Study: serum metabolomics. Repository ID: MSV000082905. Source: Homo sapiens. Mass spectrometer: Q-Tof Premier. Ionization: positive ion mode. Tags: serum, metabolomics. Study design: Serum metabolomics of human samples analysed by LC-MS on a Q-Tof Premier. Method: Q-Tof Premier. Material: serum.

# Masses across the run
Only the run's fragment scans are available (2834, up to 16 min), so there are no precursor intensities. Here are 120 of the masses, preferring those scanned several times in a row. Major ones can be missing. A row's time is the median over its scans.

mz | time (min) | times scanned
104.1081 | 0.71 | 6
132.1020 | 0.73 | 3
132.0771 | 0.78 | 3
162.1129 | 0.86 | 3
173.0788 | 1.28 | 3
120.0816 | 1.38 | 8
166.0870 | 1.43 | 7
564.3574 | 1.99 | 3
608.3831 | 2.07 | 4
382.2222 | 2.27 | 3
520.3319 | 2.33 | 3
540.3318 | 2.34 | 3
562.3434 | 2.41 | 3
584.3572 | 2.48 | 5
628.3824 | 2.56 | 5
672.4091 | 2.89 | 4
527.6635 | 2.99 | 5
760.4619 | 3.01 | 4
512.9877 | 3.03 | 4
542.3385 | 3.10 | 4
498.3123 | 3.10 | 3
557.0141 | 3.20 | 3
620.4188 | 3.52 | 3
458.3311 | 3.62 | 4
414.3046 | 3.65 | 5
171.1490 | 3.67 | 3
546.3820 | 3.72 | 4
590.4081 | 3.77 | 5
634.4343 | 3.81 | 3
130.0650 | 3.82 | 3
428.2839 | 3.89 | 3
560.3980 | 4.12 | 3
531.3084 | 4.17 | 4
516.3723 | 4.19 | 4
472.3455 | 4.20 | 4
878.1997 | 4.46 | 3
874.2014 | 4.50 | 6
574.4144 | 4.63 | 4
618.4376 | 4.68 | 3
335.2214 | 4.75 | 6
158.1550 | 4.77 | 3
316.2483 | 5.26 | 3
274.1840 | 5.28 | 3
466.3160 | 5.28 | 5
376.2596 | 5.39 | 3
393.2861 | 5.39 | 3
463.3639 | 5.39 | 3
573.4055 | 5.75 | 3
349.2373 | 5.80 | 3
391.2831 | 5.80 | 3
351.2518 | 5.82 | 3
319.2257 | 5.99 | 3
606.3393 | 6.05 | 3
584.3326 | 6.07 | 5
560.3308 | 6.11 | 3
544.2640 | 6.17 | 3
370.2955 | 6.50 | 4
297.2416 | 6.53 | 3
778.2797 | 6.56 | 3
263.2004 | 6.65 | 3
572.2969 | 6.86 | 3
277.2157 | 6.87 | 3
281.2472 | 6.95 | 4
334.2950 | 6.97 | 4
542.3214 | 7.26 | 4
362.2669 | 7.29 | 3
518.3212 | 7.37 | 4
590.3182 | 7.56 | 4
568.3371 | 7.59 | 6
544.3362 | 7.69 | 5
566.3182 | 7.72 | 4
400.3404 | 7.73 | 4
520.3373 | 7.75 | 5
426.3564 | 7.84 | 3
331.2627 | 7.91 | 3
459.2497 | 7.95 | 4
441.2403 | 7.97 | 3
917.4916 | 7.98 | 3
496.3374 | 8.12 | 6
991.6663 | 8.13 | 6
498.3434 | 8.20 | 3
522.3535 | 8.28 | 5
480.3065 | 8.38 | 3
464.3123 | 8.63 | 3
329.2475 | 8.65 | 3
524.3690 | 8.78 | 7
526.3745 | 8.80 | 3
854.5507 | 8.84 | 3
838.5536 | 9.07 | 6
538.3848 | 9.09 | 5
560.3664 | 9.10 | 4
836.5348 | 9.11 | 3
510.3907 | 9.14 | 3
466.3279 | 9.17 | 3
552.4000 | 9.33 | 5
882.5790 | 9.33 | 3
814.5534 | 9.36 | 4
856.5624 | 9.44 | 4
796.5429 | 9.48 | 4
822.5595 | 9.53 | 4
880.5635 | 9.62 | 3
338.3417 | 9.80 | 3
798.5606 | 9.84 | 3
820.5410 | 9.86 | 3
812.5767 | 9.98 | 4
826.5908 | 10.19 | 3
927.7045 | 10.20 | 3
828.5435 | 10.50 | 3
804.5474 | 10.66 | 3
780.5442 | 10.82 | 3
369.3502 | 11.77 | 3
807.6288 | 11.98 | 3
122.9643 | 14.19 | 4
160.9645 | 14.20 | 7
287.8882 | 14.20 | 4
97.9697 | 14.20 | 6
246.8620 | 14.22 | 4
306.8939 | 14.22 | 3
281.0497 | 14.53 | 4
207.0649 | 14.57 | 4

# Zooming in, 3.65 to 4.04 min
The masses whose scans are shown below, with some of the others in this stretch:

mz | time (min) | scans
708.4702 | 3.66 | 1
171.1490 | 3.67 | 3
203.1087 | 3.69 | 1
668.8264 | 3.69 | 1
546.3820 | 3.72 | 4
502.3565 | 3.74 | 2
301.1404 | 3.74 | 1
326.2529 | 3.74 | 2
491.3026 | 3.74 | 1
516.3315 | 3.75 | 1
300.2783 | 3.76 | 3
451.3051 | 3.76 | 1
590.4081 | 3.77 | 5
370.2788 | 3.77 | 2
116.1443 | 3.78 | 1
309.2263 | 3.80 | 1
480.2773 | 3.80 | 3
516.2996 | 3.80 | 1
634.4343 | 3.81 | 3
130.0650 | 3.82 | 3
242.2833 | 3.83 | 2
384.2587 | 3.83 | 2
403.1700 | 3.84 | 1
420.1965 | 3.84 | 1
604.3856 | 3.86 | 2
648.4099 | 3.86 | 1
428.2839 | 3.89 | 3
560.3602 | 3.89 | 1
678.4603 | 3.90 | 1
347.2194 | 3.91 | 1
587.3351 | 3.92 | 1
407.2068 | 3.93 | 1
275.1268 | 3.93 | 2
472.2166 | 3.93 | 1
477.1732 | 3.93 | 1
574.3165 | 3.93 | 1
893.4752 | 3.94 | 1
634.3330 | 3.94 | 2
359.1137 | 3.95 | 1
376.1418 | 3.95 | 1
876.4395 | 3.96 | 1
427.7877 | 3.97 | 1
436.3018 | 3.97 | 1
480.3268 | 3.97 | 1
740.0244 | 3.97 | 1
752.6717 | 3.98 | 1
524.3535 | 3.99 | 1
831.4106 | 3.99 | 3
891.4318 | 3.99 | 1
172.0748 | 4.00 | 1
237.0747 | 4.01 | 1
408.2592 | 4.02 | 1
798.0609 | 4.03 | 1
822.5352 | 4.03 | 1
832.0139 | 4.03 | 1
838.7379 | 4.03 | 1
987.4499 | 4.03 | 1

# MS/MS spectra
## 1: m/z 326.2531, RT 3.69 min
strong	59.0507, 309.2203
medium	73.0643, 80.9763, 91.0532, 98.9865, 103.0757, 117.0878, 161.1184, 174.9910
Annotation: Tentative composition C15H36NO6+. Likely class: Organooxygen compounds.
Assigned peaks: 59.0507 C3H7O+; 73.0643 C4H9O+; 103.0757 C5H11O2+; 161.1184 C8H17O3+
Structure candidates for C15H32O6 [M+NH4]+, most likely first: 37% PPG (5), CC(O)COC(C)COC(C)COC(C)COC(C)CO; 63% other

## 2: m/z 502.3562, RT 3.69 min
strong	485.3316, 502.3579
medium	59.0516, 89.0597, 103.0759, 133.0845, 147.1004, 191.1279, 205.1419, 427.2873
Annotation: Ion C23H52NO10+, likely [M+NH4]+ of C23H48O10; structure open. Likely class: Organooxygen compounds.
Assigned peaks: 89.0597 C4H9O2+; 103.0759 C5H11O2+; 191.1279 C9H19O4+; 485.3316 C23H49O10+; 502.3579 C23H52NO10+ (precursor)
Structure candidates for C23H48O10 [M+NH4]+, most likely first: 20% CCCCOCCOCCOCCOCCOCCOCCOCCOCCOCCOC; 80% other

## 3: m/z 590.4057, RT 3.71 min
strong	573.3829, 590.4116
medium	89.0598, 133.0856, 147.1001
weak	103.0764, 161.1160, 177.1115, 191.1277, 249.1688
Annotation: Tentative composition C34H56NO7+. The call may need more than this one scan.
Assigned peaks: 103.0764 C5H11O2+; 191.1277 C9H19O4+; 249.1688 C12H25O5+; 573.3829 C34H53O7+; 590.4116 C34H56NO7+ (precursor)

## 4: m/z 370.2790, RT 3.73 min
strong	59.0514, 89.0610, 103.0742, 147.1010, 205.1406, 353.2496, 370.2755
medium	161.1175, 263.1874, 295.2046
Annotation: Ion formula C17H40NO7+; adduct and structure open. A better scan would help confirm this.

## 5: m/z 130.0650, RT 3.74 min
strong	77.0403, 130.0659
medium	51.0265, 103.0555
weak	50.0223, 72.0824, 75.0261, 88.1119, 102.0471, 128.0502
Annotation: Ion formula C9H8N+; adduct and structure open.

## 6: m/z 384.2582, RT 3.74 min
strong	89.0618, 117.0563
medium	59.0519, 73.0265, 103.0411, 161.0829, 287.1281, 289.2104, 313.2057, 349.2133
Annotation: Tentative composition C17H38NO8+. Some main peaks are unassigned, so the spectrum may be mixed.

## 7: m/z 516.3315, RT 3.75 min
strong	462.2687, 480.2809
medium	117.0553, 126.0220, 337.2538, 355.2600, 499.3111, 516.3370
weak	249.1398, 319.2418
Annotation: Neutral losses: NH3 to 499.3111. Low-mass fragments fit 117.0553 C5H9O3+. No confident formula. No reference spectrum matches.

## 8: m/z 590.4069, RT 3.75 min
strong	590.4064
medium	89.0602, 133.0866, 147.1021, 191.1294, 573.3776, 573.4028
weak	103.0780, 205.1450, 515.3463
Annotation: Low-mass fragments fit 89.0602 C4H9O2+. Commonly read as 89.0602 (polyethylene glycol unit), though other structures fit. No confident formula. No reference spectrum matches.

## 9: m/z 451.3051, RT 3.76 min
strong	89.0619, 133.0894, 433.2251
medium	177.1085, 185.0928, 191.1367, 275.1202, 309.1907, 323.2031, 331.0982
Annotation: No confident formula. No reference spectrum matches.

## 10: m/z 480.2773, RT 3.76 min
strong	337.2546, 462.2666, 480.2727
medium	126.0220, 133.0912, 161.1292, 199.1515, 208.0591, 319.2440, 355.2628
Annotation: No confident formula. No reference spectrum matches. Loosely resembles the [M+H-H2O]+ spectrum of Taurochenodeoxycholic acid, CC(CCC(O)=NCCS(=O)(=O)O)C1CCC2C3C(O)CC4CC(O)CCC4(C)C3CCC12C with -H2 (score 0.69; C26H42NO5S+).

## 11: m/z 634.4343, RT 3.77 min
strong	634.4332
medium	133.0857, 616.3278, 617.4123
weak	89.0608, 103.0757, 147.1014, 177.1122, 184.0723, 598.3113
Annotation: Neutral losses: NH3 to 617.4123. Low-mass fragments fit 89.0608 C4H9O2+. Commonly read as 89.0608 (polyethylene glycol unit), though other structures fit. No confident formula. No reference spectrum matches.

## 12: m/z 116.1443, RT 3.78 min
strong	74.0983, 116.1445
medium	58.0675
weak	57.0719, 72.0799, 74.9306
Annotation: Tentative composition C7H18N+. Some main peaks are unassigned, so the spectrum may be mixed.

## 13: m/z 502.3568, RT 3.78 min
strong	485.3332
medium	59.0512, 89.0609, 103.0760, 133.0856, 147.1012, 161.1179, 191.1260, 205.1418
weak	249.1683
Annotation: Ion C23H52NO10+, likely [M+NH4]+ of C23H48O10; structure open. Likely class: Organooxygen compounds.
Assigned peaks: 89.0609 C4H9O2+; 103.0760 C5H11O2+; 133.0856 C6H13O3+; 147.1012 C7H15O3+; 161.1179 C8H17O3+; 485.3332 C23H49O10+
Structure candidates for C23H48O10 [M+NH4]+, most likely first: 20% CCCCOCCOCCOCCOCCOCCOCCOCCOCCOCCOC; 80% other

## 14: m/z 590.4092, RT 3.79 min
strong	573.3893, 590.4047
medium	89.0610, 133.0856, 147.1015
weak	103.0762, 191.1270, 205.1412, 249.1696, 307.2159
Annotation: Neutral losses: NH3 to 573.3893. Low-mass fragments fit 89.0610 C4H9O2+. Commonly read as 89.0610 (polyethylene glycol unit), though other structures fit. No confident formula. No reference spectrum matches.

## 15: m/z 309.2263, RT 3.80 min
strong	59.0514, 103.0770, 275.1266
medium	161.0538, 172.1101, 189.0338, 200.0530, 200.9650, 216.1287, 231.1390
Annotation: Low-mass fragments fit 103.0770 C5H11O2+. No confident formula. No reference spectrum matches.

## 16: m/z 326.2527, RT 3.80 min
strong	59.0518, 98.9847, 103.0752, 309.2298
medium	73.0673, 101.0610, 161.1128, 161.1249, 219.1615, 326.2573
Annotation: Tentative composition C15H36NO6+. A better scan would help confirm this. Some main peaks are unassigned, so the spectrum may be mixed.

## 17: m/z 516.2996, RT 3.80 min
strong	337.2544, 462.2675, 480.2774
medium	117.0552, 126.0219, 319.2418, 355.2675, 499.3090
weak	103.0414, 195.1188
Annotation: Tentatively taurohyocholic acid, CC(CCC(=O)NCCS(=O)(=O)O)C1CCC2C3C(O)C(O)C4CC(O)CCC4(C)C3CCC12C or a related isomer (C26H45NO7S, [M+H]+). Likely class: Steroids and steroid derivatives.
Assigned peaks: 117.0552 C5H9O3+; 126.0219 C2H8NO3S+; 195.1188 C15H15+; 319.2418 C24H31+; 337.2544 C24H33O+; 462.2675 C26H40NO4S+; 480.2774 C26H42NO5S+
Structure candidates for C26H45NO7S [M+H]+, most likely first: 26% taurohyocholic acid, CC(CCC(=O)NCCS(=O)(=O)O)C1CCC2C3C(O)C(O)C4CC(O)CCC4(C)C3CCC12C; 9% CC(CCC(=O)NCCS(=O)(=O)O)C1CCC2C3(O)CCC4CC(O)CCC4(C)C3CC(O)C12C; 65% other

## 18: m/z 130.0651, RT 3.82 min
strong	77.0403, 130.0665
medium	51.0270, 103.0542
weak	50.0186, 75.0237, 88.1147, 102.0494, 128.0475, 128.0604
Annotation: Putatively Quinoline (C9H7N, [M+H]+): c1ccc2ncccc2c1 Isomers are not excluded. Compound class: Quinolines and derivatives.
Assigned peaks: 77.0403 C6H5+; 103.0542 C8H7+

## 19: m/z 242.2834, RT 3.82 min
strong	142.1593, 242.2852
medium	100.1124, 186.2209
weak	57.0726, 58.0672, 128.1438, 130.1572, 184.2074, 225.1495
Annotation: Ion formula C16H36N+; adduct and structure open. Likely class: Organonitrogen compounds. A better scan would help confirm this.
Assigned peaks: 100.1124 C6H14N+; 128.1438 C8H18N+; 142.1593 C9H20N+; 184.2074 C12H26N+; 242.2852 C16H36N+ (precursor)

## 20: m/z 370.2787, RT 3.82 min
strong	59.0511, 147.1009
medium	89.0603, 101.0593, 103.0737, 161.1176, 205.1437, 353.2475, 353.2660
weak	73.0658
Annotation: Ion C17H40NO7+, likely [M+NH4]+ of C17H36O7; structure open. Likely class: Organooxygen compounds. A better scan would help confirm this.
Assigned peaks: 73.0658 C4H9O+; 89.0603 C4H9O2+; 101.0593 C5H9O2+; 147.1009 C7H15O3+; 161.1176 C8H17O3+

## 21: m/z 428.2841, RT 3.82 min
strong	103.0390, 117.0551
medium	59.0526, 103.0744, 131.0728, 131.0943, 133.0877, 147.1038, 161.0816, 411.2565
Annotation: Low-mass fragments fit 117.0551 C5H9O3+, 103.0390 C4H7O3+. No confident formula. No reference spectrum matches.

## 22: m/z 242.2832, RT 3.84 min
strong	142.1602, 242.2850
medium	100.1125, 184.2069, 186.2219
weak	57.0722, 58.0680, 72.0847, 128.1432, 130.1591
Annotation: [M]+ of C16H36N: Tetrabutylammonium, CCCC[N+](CCCC)(CCCC)CCCC. Likely class: Organonitrogen compounds.
Assigned peaks: 100.1125 C6H14N+; 128.1432 C8H18N+; 130.1591 C8H20N+; 142.1602 C9H20N+; 184.2069 C12H26N+; 186.2219 C12H28N+; 242.2850 C16H36N+ (precursor)
Structure candidates for C16H36N [M]+, most likely first: 96% Tetrabutylammonium, CCCC[N+](CCCC)(CCCC)CCCC; 4% other

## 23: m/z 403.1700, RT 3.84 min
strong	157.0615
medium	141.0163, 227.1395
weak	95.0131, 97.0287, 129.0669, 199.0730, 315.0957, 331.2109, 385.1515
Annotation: Neutral losses: C6H8O6 to 227.1395. Low-mass fragments fit 95.0131 C5H3O2+. No confident formula. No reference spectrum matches.

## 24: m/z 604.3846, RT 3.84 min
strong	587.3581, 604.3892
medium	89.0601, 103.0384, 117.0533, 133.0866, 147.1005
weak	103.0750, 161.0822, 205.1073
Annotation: Low-mass fragments fit 103.0384 C4H7O3+, 89.0601 C4H9O2+. Commonly read as 89.0601 (polyethylene glycol unit), though other structures fit. No confident formula. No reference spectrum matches.

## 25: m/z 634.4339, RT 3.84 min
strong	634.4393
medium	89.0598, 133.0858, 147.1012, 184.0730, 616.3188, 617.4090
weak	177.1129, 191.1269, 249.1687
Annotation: Neutral losses: NH3 to 617.4090. Low-mass fragments fit 89.0598 C4H9O2+. Commonly read as 89.0598 (polyethylene glycol unit), though other structures fit. No confident formula. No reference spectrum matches.

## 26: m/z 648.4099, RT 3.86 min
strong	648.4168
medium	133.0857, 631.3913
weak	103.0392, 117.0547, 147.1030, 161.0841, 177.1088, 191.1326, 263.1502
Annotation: Neutral losses: NH3 to 631.3913. Low-mass fragments fit 117.0547 C5H9O3+, 103.0392 C4H7O3+. No confident formula. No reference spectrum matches.

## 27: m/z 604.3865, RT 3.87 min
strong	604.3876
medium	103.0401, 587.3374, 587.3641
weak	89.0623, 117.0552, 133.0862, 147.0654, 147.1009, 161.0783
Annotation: Tentative composition C27H58NO13+.
Assigned peaks: 103.0401 C4H7O3+; 117.0552 C5H9O3+; 133.0862 C6H13O3+; 147.0654 C6H11O4+; 587.3641 C27H55O13+; 604.3876 C27H58NO13+ (precursor)

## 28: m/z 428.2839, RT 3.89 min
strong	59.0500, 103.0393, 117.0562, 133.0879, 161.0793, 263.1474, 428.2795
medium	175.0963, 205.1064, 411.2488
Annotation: Low-mass fragments fit 103.0393 C4H7O3+, 59.0500 C3H7O+. No confident formula. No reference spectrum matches.

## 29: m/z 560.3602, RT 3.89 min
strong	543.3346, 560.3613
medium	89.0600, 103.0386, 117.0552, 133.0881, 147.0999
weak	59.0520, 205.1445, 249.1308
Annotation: Low-mass fragments fit 117.0552 C5H9O3+, 103.0386 C4H7O3+, 89.0600 C4H9O2+. Commonly read as 89.0600 (polyethylene glycol unit), though other structures fit. No confident formula. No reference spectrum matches.

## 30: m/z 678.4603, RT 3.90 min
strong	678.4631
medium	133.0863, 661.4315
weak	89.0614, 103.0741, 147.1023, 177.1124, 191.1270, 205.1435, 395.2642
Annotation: Low-mass fragments fit 89.0614 C4H9O2+. Commonly read as 89.0614 (polyethylene glycol unit), though other structures fit. No confident formula. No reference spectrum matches.

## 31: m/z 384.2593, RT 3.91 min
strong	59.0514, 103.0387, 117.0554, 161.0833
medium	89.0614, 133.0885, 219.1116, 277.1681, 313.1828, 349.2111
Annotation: Low-mass fragments fit 117.0554 C5H9O3+, 103.0387 C4H7O3+, 89.0614 C4H9O2+. Commonly read as 89.0614 (polyethylene glycol unit), though other structures fit. No confident formula. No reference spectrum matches.

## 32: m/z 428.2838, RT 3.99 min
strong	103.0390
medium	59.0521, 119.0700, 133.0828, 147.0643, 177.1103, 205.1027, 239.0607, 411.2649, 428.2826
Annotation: Low-mass fragments fit 119.0700 C5H11O3+, 103.0390 C4H7O3+. No confident formula. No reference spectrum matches.

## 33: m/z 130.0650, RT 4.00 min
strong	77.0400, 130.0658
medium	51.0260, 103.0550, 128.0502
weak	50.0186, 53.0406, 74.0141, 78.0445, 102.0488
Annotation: Ion formula C9H8N+; adduct and structure open. May be an in-source fragment.
Assigned peaks: 77.0400 C6H5+; 103.0550 C8H7+; 130.0658 C9H8N+ (precursor)

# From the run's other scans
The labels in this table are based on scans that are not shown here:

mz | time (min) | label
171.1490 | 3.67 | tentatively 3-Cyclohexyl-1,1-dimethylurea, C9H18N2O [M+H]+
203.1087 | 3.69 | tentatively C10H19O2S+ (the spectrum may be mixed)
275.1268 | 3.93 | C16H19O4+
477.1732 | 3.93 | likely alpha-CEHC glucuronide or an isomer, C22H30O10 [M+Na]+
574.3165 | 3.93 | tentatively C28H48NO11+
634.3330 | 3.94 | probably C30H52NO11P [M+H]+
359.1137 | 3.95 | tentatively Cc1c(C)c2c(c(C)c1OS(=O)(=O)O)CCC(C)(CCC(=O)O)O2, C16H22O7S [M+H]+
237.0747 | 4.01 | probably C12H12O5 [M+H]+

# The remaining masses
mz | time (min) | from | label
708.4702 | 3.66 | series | likely a PEG-type polymer or detergent, one of a series 44.026 Da apart in neutral mass
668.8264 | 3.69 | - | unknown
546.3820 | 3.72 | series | likely a PEG-type polymer or detergent, one of a series 44.026 Da apart in neutral mass
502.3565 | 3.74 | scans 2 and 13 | probably C23H48O10 [M+NH4]+, in a PEG-type series, so probably a contaminant
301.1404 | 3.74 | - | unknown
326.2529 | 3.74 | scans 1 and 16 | tentatively C15H36NO6+, in a PEG-type series, so probably a contaminant
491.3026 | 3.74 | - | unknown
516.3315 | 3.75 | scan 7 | unknown
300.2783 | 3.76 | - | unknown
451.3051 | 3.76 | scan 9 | unknown
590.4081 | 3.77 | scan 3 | tentatively C34H56NO7+, in a PEG-type series, so probably a contaminant
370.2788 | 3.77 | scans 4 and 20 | probably C17H36O7 [M+NH4]+, in a PEG-type series, so probably a contaminant
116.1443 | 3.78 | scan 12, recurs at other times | tentatively C7H18N+ (the spectrum may be mixed) (perhaps background, or a peak's tail)
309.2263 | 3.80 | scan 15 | unknown
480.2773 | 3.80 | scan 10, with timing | probably [M+H-2H2O]+ of the molecule that gives 516.2996 (tentatively taurohyocholic acid or an isomer)
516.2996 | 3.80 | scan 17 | tentatively taurohyocholic acid or an isomer, C26H45NO7S [M+H]+
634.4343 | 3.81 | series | likely a PEG-type polymer or detergent, one of a series 44.026 Da apart in neutral mass
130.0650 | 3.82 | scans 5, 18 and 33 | putatively Quinoline, C9H7N [M+H]+
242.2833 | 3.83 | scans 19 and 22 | Tetrabutylammonium, C16H36N [M]+, usually a lab contaminant
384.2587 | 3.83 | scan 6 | tentatively C17H38NO8+ (the spectrum may be mixed)
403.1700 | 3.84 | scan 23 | unknown
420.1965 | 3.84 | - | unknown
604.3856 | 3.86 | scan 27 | tentatively C27H58NO13+
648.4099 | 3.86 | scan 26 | unknown
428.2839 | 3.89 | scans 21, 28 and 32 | unknown
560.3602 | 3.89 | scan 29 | unknown
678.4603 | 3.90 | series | likely a PEG-type polymer or detergent, one of a series 44.026 Da apart in neutral mass
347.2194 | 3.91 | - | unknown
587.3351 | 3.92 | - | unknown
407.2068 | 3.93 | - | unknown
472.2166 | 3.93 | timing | probably [M+NH4]+ of the molecule that gives 477.1732 (likely alpha-CEHC glucuronide or an isomer)
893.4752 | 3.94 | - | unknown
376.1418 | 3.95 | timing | probably [M+NH4]+ of the molecule that gives 359.1137 (C16H22O7S)
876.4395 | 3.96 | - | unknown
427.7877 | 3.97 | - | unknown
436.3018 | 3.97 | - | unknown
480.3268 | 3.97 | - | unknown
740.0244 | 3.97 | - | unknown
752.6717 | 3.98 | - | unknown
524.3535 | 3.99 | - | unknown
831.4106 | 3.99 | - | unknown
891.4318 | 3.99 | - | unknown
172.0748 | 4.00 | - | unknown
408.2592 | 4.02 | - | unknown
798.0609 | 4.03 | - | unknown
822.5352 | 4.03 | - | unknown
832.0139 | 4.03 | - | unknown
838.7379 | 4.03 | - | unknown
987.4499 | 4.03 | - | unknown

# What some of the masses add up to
- At 3.80 min, 2 masses probably come from one molecule, tentatively taurohyocholic acid or an isomer (C26H45NO7S): 516.2996 [M+H]+ and 480.2773 [M+H-2H2O]+.
- At 3.93 min, 2 masses probably come from one molecule, likely alpha-CEHC glucuronide or an isomer (C22H30O10): 477.1732 [M+Na]+ and 472.2166 [M+NH4]+.
- At 3.95 min, 2 masses probably come from one molecule, tentatively Cc1c(C)c2c(c(C)c1OS(=O)(=O)O)CCC(C)(CCC(=O)O)O2 (C16H22O7S): 359.1137 [M+H]+ and 376.1418 [M+NH4]+.